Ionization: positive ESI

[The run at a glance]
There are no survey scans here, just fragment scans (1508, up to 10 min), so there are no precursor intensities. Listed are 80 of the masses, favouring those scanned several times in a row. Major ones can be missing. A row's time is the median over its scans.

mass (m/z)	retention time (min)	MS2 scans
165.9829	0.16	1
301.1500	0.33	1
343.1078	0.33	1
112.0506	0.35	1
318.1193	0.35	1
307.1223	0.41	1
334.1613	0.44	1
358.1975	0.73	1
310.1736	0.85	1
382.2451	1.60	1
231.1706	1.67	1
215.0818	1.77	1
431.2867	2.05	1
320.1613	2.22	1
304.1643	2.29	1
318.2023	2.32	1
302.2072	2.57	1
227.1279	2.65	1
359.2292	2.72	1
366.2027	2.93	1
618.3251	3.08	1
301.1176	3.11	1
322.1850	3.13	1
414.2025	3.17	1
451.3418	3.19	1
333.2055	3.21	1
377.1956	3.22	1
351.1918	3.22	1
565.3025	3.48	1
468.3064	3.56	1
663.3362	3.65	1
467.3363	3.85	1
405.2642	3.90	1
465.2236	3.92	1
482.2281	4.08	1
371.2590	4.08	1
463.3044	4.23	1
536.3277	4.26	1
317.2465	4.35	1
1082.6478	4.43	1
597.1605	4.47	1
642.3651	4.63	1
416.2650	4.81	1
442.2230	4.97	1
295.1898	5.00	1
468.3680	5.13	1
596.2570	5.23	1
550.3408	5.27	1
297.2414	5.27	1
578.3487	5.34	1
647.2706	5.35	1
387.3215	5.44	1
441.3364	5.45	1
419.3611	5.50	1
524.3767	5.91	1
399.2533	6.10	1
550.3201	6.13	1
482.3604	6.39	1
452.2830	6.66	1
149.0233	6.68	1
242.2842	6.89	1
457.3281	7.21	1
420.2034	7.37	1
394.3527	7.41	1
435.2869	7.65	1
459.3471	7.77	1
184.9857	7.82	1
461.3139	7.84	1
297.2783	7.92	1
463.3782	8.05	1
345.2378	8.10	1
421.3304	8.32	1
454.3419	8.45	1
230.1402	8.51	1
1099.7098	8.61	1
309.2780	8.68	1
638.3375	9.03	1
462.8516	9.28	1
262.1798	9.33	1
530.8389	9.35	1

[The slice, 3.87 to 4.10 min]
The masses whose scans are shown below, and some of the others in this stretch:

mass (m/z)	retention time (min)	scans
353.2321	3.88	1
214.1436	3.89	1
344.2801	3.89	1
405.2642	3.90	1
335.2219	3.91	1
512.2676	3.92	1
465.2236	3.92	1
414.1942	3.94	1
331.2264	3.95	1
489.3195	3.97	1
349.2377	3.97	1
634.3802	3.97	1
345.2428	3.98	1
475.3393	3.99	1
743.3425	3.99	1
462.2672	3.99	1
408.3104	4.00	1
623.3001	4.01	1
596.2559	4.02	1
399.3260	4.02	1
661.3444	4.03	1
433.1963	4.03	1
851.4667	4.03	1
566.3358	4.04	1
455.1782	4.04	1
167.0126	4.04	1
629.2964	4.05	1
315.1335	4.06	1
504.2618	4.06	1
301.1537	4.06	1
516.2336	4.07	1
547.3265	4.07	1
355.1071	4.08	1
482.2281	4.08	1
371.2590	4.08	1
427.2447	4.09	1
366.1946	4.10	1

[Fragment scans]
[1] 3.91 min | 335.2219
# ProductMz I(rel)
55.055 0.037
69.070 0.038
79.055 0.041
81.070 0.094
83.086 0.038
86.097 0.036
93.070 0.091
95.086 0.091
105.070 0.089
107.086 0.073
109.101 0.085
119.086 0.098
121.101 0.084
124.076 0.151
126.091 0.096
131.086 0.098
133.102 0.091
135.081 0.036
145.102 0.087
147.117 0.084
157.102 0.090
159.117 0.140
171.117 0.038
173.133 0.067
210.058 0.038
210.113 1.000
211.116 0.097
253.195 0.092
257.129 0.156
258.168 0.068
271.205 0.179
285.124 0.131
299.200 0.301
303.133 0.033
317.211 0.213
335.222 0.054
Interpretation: C20H31O4+; most likely C20H30O4 as [M+H]+. No structure assigned. Some main peaks are unassigned, so the spectrum may be mixed.

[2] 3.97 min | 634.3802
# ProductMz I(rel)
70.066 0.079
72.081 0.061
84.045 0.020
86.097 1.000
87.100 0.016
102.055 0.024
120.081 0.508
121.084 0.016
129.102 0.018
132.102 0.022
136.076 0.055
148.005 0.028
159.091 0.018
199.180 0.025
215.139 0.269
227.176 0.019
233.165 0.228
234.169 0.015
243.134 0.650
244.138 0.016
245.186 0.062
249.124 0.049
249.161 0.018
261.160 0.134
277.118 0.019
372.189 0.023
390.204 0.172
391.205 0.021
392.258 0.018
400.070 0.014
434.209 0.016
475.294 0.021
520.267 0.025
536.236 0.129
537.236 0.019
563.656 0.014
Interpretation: C32H52N5O8+; most likely C32H51N5O8 as [M+H]+. No structure assigned.
Assigned peaks:
  m/z 70.066 C4H8N+
  m/z 72.081 C4H10N+
  m/z 86.097 C5H12N+
  m/z 120.081 C8H10N+
  m/z 136.076 C8H10NO+
  m/z 215.139 C10H19N2O3+
  m/z 233.165 C14H21N2O+
  m/z 243.134 C11H19N2O4+
  m/z 245.186 C12H25N2O3+
  m/z 249.124 C13H17N2O3+
  m/z 261.160 C15H21N2O2+

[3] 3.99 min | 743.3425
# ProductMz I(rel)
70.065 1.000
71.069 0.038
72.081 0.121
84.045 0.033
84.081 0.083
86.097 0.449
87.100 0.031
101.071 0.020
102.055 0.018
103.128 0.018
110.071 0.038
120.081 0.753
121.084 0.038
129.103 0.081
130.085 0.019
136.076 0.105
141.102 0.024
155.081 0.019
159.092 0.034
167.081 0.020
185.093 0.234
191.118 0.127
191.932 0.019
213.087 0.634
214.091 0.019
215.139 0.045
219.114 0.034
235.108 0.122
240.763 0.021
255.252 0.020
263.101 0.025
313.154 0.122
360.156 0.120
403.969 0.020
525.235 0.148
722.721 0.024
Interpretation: Fragments with one fitting formula: 136.076 C8H10NO+, 129.103 C6H13N2O+, 120.081 C8H10N+, 86.097 C5H12N+, 84.081 C5H10N+, 72.081 C4H10N+, 70.065 C4H8N+.

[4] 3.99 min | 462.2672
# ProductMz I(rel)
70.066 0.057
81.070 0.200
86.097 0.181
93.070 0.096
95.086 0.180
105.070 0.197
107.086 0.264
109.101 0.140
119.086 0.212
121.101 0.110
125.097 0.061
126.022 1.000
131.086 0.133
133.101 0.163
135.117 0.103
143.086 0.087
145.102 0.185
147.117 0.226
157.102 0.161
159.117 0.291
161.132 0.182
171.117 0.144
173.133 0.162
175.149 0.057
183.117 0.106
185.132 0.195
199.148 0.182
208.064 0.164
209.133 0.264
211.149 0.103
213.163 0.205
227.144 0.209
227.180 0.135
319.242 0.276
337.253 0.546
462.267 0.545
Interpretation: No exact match. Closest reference: Taurocholic acid, CC(CCC(=O)NCCS(=O)(=O)O)C1CCC2C3C(O)CC4CC(O)CCC4(C)C3CC(O)C12C ([M+H-2H2O]+ 480.2778), shifted by -18.0106 (-H2O). Ion formula C26H40NO4S+. Treat the relationship as a lead only.
Assigned peaks:
  m/z 81.070 C6H9+
  m/z 93.070 C7H9+
  m/z 95.086 C7H11+
  m/z 105.070 C8H9+
  m/z 107.086 C8H11+
  m/z 109.101 C8H13+
  m/z 119.086 C9H11+
  m/z 121.101 C9H13+
  m/z 126.022 C2H8NO3S+
  m/z 131.086 C10H11+
  m/z 133.101 C10H13+
  m/z 135.117 C10H15+
  m/z 143.086 C11H11+
  m/z 145.102 C11H13+
  m/z 147.117 C11H15+
  m/z 157.102 C12H13+
  m/z 159.117 C12H15+
  m/z 161.132 C12H17+
  m/z 171.117 C13H15+
  m/z 173.133 C13H17+
  m/z 175.149 C13H19+
  m/z 183.117 C14H15+
  m/z 185.132 C14H17+
  m/z 199.148 C15H19+
  m/z 208.064 C7H14NO4S+
  m/z 209.133 C16H17+
  m/z 211.149 C16H19+
  m/z 213.163 C16H21+
  m/z 227.180 C17H23+
  m/z 319.242 C24H31+
  m/z 337.253 C24H33O+
  m/z 462.267 precursor

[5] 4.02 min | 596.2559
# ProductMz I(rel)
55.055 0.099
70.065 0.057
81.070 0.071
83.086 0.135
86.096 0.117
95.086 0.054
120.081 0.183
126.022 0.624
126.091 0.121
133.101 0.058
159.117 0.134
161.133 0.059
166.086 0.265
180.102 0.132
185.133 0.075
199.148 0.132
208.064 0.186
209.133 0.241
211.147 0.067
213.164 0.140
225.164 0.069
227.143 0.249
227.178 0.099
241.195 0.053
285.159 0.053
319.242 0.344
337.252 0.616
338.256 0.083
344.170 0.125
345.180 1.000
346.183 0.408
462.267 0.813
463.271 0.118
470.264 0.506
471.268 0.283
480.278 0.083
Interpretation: Tentatively 3-Sulfocholyltaurine, CC(CCC(=O)NCCS(=O)(=O)O)C1CCC2C3C(O)CC4CC(OS(=O)(=O)O)CCC4(C)C3CC(O)C12C or a related isomer (C26H45NO10S2, [M+H]+). Class: Steroids and steroid derivatives.
Candidates for C26H45NO10S2 [M+H]+, with the chance of each:
  14% 3-Sulfocholyltaurine, CC(CCC(=O)NCCS(=O)(=O)O)C1CCC2C3C(O)CC4CC(OS(=O)(=O)O)CCC4(C)C3CC(O)C12C
  6% CC(CCC(=O)NCCS(=O)(=O)O)C1CCC2C3C(OS(=O)(=O)O)CC4CC(O)CCC4(C)C3CC(O)C12C
  3% CC(CCC(=O)NCCS(=O)(=O)O)C1CCC2C3C(OS(=O)(=O)O)C(O)C4CC(O)CCC4(C)C3CCC12C
  77% something else
Assigned peaks:
  m/z 55.055 C4H7+
  m/z 70.065 C4H8N+
  m/z 81.070 C6H9+
  m/z 83.086 C6H11+
  m/z 86.096 C5H12N+
  m/z 95.086 C7H11+
  m/z 120.081 C8H10N+
  m/z 126.022 C2H8NO3S+
  m/z 126.091 C7H12NO+
  m/z 133.101 C10H13+
  m/z 159.117 C12H15+
  m/z 161.133 C12H17+
  m/z 166.086 C9H12NO2+
  m/z 180.102 C10H14NO2+
  m/z 185.133 C14H17+
  m/z 199.148 C15H19+
  m/z 208.064 C7H14NO4S+
  m/z 209.133 C16H17+
  m/z 211.147 C16H19+
  m/z 213.164 C16H21+
  m/z 225.164 C17H21+
  m/z 227.143 C16H19O+
  m/z 241.195 C18H25+
  m/z 319.242 C24H31+
  m/z 337.252 C24H33O+

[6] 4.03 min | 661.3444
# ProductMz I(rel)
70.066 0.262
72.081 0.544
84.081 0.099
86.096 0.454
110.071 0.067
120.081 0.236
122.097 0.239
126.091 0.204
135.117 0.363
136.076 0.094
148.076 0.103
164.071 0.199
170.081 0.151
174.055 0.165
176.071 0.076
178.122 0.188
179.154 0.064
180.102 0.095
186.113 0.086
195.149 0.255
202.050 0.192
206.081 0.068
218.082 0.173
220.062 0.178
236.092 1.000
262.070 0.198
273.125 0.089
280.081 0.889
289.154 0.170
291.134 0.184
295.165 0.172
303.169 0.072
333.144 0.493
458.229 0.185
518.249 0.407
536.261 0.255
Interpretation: Fragments with one fitting formula: 136.076 C8H10NO+, 135.117 C10H15+, 122.097 C8H12N+, 120.081 C8H10N+, 110.071 C5H8N3+, 86.096 C5H12N+, 84.081 C5H10N+, 72.081 C4H10N+, 70.066 C4H8N+.

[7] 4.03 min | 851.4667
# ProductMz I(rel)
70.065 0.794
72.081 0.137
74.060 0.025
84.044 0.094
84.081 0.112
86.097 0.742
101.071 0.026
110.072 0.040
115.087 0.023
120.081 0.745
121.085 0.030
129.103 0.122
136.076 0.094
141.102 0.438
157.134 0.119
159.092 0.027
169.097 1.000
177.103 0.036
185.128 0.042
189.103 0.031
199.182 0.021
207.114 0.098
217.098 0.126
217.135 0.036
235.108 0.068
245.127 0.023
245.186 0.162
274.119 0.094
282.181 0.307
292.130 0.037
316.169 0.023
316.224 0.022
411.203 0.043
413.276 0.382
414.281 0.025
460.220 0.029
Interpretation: Ion formula C43H63N8O10+; adduct and structure open.
Assigned peaks:
  m/z 70.065 C4H8N+
  m/z 72.081 C4H10N+
  m/z 84.044 C4H6NO+
  m/z 84.081 C5H10N+
  m/z 86.097 C5H12N+
  m/z 120.081 C8H10N+
  m/z 129.103 C6H13N2O+
  m/z 136.076 C8H10NO+
  m/z 141.102 C7H13N2O+
  m/z 157.134 C8H17N2O+
  m/z 169.097 C8H13N2O2+
  m/z 185.128 C9H17N2O2+
  m/z 207.114 C11H15N2O2+
  m/z 217.098 C12H13N2O2+
  m/z 235.108 C12H15N2O3+
  m/z 245.186 C12H25N2O3+
  m/z 274.119 C14H16N3O3+
  m/z 282.181 C14H24N3O3+

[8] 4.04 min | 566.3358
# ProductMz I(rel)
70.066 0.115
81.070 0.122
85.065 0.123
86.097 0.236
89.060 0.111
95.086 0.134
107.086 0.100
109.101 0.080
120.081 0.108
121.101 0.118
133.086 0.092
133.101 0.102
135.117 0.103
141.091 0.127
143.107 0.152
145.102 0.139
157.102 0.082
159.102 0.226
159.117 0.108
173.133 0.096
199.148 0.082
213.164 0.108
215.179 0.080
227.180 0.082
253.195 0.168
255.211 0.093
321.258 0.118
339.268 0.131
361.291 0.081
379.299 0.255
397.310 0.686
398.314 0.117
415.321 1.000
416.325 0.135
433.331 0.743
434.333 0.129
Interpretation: Best ion formula, uncertain: C27H52NO9S+.

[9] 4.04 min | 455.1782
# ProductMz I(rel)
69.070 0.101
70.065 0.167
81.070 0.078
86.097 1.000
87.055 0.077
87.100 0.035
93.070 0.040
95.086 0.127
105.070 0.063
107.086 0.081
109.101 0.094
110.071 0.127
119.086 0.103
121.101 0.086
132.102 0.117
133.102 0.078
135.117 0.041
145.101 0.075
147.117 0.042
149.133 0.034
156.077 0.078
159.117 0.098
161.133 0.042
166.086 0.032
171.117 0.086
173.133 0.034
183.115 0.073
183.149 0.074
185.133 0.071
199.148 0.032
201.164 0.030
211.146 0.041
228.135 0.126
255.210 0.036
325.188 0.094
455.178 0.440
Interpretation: Fragments with one fitting formula: 171.117 C13H15+, 159.117 C12H15+, 145.101 C11H13+, 133.102 C10H13+, 121.101 C9H13+, 119.086 C9H11+, 109.101 C8H13+, 107.086 C8H11+, 105.070 C8H9+, 95.086 C7H11+, 87.055 C3H7N2O+, 86.097 C5H12N+, 81.070 C6H9+, 70.065 C4H8N+, 69.070 C5H9+. Ranked ion formulas (unconfirmed): C19H27N4O9+, score 0.15.

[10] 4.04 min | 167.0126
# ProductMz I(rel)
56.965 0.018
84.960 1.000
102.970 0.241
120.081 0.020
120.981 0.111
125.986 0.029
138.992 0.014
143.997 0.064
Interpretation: Likely inorganic or metal-containing ion.

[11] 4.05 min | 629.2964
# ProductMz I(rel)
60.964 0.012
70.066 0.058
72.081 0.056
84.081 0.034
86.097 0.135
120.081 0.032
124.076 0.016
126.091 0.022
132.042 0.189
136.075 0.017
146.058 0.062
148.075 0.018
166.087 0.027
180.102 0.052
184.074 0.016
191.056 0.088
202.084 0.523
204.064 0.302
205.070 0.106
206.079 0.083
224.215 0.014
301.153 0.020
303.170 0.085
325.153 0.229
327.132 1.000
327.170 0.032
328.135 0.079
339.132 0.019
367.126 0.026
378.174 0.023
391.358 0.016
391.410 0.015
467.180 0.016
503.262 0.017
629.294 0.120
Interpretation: C33H42N4NaO7+; most likely C33H42N4O7 as [M+Na]+. No structure assigned.
Assigned peaks:
  m/z 70.066 C4H8N+
  m/z 72.081 C4H10N+
  m/z 86.097 C5H12N+
  m/z 132.042 C6H7NNaO+
  m/z 146.058 C7H9NNaO+
  m/z 180.102 C10H14NO2+
  m/z 202.084 C10H13NNaO2+
  m/z 204.064 C9H11NNaO3+
  m/z 206.079 C9H13NNaO3+
  m/z 303.170 C17H23N2O3+
  m/z 629.294 precursor

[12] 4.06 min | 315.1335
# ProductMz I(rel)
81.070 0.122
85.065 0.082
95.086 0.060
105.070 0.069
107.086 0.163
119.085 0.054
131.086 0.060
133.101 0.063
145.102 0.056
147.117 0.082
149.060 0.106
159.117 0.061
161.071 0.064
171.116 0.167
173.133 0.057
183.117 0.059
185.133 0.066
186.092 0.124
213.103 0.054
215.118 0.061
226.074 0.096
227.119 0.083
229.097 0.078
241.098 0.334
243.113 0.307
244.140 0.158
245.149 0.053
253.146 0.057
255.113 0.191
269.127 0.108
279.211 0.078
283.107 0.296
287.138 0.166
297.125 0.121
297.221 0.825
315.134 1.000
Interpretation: C17H19N2O4+; most likely C17H18N2O4 as [M+H]+. No structure assigned. A better scan would help confirm this.
Assigned peaks:
  m/z 81.070 C6H9+
  m/z 85.065 C5H9O+
  m/z 95.086 C7H11+
  m/z 105.070 C8H9+
  m/z 107.086 C8H11+
  m/z 119.085 C9H11+
  m/z 131.086 C10H11+
  m/z 133.101 C10H13+
  m/z 145.102 C11H13+
  m/z 147.117 C11H15+
  m/z 149.060 C9H9O2+
  m/z 159.117 C12H15+
  m/z 161.071 C9H9N2O+
  m/z 171.116 C13H15+
  m/z 173.133 C13H17+
  m/z 183.117 C14H15+
  m/z 185.133 C14H17+
  m/z 186.092 C12H12NO+
  m/z 213.103 C13H13N2O+
  m/z 215.118 C13H15N2O+
  m/z 226.074 C13H10N2O2+•
  m/z 227.119 C14H15N2O+ loss of C3H4O3
  m/z 229.097 C13H13N2O2+ loss of C4H6O2
  m/z 241.098 C14H13N2O2+ loss of C3H6O2
  m/z 243.113 C14H15N2O2+ loss of C3H4O2
  m/z 255.113 C15H15N2O2+ loss of C2H4O2
  m/z 269.127 C16H17N2O2+ loss of CH2O2
  m/z 283.107 C16H15N2O3+ loss of CH4O
  m/z 287.138 C16H19N2O3+ loss of CO
  m/z 297.125 C17H17N2O3+ loss of H2O
  m/z 315.134 precursor

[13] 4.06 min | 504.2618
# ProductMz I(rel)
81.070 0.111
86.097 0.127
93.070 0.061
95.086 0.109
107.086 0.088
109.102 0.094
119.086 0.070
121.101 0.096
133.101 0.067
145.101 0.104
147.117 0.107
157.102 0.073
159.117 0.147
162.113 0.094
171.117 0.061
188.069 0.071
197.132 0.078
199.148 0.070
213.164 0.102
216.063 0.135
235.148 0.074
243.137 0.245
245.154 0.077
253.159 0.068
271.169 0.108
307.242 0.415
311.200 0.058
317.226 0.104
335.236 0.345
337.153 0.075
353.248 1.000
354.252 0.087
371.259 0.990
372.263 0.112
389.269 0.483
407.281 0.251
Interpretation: C24H42NO8S+; most likely C24H38O8S as [M+NH4]+. No structure assigned.

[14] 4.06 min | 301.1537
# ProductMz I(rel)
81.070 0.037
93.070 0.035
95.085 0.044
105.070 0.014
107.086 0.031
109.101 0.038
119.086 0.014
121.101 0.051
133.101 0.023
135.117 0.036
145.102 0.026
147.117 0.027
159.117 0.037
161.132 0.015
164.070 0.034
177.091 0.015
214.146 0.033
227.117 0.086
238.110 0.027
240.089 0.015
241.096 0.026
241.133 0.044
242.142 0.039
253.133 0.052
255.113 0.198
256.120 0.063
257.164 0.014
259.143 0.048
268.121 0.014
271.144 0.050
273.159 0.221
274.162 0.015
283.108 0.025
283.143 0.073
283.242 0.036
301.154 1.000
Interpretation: Mass differences fit H2O to 283.143, CO to 273.159, CH2O to 271.144, C2H6O to 255.113. Ranked ion formulas (unconfirmed): C17H21N2O3+, score 0.86. Top candidate: [M+H]+ of C17H20N2O3. Under C17H21N2O3+: assigned ions: 283.143 C17H19N2O2+, 273.159 C16H21N2O2+, 271.144 C16H19N2O2+, 257.164 C16H21N2O+, 255.113 C15H15N2O2+, 253.133 C16H17N2O+, 241.133 C15H17N2O+, 241.096 C14H13N2O2+, 227.117 C14H15N2O+, 177.091 C11H13O2+, 164.070 C9H10NO2+, 161.132 C12H17+, 159.117 C12H15+, 147.117 C11H15+, 145.102 C11H13+, 135.117 C10H15+, 133.101 C10H13+, 121.101 C9H13+, 119.086 C9H11+, 109.101 C8H13+, 107.086 C8H11+, 105.070 C8H9+, 95.085 C7H11+, 93.070 C7H9+, 81.070 C6H9+.

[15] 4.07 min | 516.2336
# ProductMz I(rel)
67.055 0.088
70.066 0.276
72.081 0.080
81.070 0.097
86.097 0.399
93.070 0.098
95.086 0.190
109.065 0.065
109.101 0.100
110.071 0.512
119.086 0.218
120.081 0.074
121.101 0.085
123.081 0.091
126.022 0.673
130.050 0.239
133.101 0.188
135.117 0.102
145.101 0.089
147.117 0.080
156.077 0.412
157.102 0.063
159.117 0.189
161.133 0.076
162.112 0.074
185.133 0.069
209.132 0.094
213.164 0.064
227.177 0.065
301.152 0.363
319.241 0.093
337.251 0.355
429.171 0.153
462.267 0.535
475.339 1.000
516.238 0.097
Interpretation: Fragments with one fitting formula: 161.133 C12H17+, 159.117 C12H15+, 157.102 C12H13+, 147.117 C11H15+, 145.101 C11H13+, 135.117 C10H15+, 133.101 C10H13+, 130.050 C5H8NO3+, 123.081 C8H11O+, 121.101 C9H13+, 120.081 C8H10N+, 119.086 C9H11+, 109.101 C8H13+, 109.065 C7H9O+, 95.086 C7H11+, 93.070 C7H9+, 86.097 C5H12N+, 81.070 C6H9+, 72.081 C4H10N+, 70.066 C4H8N+, 67.055 C5H7+.

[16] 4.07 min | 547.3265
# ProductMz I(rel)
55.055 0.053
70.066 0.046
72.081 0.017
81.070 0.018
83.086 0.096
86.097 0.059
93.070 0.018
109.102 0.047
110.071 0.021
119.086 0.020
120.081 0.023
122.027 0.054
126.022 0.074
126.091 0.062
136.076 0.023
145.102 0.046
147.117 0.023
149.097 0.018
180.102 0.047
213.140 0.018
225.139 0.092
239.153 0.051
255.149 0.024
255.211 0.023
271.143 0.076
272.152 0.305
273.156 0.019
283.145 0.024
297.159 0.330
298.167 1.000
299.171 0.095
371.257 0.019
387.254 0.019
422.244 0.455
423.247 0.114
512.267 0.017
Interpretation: Fragments with one fitting formula: 86.097 C5H12N+, 83.086 C6H11+, 55.055 C4H7+.

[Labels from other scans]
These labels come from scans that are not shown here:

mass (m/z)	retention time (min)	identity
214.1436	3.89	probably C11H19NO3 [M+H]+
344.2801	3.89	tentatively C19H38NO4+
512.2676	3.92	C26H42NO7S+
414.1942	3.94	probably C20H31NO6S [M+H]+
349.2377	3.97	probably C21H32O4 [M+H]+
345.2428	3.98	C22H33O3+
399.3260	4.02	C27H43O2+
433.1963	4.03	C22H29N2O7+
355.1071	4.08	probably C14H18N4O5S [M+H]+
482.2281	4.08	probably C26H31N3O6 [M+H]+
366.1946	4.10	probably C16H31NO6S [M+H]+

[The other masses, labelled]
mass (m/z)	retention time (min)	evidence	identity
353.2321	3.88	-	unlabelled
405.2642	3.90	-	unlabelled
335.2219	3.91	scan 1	probably C20H30O4 [M+H]+ (the spectrum may be mixed)
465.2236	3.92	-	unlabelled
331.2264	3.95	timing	probably [M+H-H2O]+ of the molecule that gives 349.2377 (C21H32O4)
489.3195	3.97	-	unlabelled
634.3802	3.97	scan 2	probably C32H51N5O8 [M+H]+
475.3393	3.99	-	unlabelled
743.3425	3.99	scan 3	unlabelled
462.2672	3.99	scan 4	C26H40NO4S+
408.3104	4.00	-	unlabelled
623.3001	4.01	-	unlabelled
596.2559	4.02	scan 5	tentatively 3-Sulfocholyltaurine or an isomer, C26H45NO10S2 [M+H]+
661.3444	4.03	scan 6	unlabelled
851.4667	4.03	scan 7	C43H63N8O10+
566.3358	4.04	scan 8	tentatively C27H52NO9S+
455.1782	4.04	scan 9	unlabelled
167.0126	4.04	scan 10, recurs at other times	probably an inorganic or metal-containing ion (perhaps background, or a peak's tail)
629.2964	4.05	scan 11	probably C33H42N4O7 [M+Na]+
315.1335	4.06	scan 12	probably C17H18N2O4 [M+H]+
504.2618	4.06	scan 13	probably C24H38O8S [M+NH4]+
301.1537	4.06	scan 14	unlabelled
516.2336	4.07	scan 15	unlabelled
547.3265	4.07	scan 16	unlabelled
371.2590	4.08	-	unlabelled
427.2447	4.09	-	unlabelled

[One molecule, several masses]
- At 3.97 min, 2 masses probably come from one molecule, C21H32O4: 349.2377 [M+H]+ and 331.2264 [M+H-H2O]+.